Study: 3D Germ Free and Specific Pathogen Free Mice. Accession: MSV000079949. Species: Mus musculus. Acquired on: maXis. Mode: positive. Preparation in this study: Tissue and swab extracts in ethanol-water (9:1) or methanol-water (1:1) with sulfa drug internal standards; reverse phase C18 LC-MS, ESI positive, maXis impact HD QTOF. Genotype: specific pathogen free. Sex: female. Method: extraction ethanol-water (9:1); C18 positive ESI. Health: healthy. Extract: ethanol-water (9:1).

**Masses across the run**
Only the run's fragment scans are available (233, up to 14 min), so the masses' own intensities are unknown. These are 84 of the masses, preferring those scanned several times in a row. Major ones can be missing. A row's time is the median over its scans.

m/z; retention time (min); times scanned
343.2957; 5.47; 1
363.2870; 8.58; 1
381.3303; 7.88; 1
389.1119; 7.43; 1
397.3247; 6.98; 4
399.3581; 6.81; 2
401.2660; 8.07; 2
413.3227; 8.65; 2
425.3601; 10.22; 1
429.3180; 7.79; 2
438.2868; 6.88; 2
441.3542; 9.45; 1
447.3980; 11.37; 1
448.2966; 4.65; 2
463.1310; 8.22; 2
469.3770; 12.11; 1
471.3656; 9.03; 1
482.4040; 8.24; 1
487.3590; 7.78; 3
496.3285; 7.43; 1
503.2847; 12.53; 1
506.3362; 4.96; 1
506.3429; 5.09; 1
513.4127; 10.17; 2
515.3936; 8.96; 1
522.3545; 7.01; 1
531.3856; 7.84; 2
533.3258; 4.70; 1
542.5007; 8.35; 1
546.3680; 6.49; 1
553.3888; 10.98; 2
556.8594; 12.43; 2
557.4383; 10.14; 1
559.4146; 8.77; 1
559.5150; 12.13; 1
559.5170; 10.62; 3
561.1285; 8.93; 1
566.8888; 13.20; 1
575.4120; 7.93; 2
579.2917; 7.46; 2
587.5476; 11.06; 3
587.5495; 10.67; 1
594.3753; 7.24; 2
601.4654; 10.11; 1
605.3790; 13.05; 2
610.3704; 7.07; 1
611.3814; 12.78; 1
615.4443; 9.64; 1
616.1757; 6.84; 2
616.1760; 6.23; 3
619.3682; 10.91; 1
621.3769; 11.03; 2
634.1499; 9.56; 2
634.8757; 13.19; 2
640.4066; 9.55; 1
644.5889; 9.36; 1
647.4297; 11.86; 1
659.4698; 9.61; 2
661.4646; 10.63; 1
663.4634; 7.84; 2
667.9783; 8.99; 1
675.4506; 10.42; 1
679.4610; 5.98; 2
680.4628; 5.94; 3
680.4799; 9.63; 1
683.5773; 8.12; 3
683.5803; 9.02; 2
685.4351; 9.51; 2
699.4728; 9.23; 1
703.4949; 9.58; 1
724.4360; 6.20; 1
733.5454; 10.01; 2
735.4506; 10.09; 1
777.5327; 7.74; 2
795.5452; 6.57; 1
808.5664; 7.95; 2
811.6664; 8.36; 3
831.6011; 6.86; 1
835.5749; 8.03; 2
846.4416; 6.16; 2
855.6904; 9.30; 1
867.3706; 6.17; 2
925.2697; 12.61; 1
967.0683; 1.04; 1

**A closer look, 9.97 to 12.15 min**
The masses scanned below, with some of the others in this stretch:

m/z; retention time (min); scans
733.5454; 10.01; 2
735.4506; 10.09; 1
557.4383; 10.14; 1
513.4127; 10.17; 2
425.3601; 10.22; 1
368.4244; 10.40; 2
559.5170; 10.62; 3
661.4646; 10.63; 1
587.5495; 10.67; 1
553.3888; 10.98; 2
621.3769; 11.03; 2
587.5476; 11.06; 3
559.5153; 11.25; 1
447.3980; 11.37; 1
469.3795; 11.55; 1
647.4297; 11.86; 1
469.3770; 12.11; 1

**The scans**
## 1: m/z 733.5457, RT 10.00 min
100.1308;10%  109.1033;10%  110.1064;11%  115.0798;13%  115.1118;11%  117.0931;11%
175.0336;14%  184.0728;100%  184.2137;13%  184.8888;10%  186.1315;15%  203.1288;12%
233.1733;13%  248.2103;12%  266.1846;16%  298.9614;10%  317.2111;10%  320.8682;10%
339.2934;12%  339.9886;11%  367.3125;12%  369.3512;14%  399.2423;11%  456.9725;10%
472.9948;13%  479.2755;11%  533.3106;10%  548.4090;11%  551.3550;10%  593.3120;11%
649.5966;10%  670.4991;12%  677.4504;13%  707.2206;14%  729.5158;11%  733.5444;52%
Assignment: Tentative composition C39H78N2O8P+.
Peak formulas, by exact mass:
115.1118: C7H15O+
184.0728: C5H15NO4P+
203.1288: C10H19O4+
233.1733: C12H25O4+
317.2111: C20H29O3+
369.3512: C27H45+
479.2755: C23H44O8P+
548.4090: C29H59NO6P+
733.5444: precursor

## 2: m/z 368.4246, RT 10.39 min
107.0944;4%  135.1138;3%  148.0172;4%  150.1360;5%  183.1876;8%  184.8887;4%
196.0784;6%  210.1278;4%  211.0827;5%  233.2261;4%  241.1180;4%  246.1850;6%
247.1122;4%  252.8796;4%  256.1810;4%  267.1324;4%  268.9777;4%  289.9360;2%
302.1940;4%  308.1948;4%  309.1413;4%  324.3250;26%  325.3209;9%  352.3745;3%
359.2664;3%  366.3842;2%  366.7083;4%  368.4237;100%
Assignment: Tentative composition C25H54N+.

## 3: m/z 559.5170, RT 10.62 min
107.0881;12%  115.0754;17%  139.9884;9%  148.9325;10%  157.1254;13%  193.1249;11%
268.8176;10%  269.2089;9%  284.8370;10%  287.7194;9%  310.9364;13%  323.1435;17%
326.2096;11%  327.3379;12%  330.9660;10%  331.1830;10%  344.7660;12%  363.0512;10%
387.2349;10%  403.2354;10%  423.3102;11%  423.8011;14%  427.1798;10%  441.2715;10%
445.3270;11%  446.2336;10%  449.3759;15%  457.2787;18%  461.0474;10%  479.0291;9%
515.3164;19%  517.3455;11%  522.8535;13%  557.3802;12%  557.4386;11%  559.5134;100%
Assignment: Tentative composition C34H68N2NaO2+. This ion alone may not settle the call. Much of the strong signal is not assigned to this ion.

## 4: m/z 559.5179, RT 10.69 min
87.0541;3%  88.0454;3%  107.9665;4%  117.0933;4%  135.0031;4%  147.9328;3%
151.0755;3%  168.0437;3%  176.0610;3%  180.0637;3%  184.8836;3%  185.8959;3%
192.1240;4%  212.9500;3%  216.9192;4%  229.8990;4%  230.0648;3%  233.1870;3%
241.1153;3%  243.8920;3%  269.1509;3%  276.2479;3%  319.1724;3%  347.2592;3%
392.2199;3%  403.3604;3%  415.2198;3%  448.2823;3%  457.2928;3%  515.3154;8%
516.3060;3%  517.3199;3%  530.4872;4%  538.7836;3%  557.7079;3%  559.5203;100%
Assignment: Tentative composition C34H68N2NaO2+. This ion alone may not settle the call.

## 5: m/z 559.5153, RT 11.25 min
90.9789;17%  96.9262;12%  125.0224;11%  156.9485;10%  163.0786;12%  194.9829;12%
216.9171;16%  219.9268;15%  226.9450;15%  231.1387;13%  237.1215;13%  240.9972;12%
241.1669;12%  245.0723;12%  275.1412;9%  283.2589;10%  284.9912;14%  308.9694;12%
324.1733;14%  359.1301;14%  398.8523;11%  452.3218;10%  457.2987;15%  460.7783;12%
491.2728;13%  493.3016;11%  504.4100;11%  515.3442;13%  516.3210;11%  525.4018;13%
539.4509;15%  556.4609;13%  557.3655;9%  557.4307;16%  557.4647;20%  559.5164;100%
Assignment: Tentative composition C34H68N2NaO2+. This ion alone may not settle the call. Much of the strong signal is not assigned to this ion.

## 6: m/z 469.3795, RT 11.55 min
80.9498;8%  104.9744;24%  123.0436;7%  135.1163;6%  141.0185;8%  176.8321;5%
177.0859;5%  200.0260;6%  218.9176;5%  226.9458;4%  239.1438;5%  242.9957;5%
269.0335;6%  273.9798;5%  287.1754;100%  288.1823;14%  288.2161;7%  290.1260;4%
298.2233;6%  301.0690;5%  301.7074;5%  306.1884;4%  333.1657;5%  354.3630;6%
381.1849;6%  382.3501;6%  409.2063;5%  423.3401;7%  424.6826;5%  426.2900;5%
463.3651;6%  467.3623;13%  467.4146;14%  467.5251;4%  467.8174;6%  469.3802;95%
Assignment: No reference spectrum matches. Tentative formulas, best first: C26H55NaO3P+, score 0.16; C28H54O3P+, score 0.10. Low-mass fragments fit 135.1163 C10H15+.

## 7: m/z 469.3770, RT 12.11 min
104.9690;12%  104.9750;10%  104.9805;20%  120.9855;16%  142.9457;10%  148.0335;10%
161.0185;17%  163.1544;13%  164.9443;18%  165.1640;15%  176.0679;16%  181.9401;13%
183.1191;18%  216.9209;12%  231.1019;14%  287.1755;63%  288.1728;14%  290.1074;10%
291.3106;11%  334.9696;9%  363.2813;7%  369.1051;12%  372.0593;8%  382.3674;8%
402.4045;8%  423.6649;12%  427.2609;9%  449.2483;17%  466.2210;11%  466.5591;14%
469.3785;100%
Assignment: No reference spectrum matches. Formula: undetermined. Low-mass fragments fit 165.1640 C12H21+, 163.1544 C6H19N4O+.

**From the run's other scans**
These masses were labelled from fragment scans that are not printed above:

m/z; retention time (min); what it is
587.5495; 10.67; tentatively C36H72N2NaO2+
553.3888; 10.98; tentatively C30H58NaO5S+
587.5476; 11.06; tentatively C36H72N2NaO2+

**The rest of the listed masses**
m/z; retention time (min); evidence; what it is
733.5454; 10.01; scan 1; tentatively C39H78N2O8P+
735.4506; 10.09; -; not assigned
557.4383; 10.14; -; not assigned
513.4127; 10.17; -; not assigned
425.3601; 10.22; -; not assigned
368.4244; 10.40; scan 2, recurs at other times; tentatively C25H54N+ (perhaps background, or a peak's tail)
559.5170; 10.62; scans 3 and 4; tentatively C34H68N2NaO2+ (the spectrum may be mixed)
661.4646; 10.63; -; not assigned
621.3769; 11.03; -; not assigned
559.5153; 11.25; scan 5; tentatively C34H68N2NaO2+ (the spectrum may be mixed)
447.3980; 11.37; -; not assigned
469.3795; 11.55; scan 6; not assigned
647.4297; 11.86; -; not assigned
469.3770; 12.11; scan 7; not assigned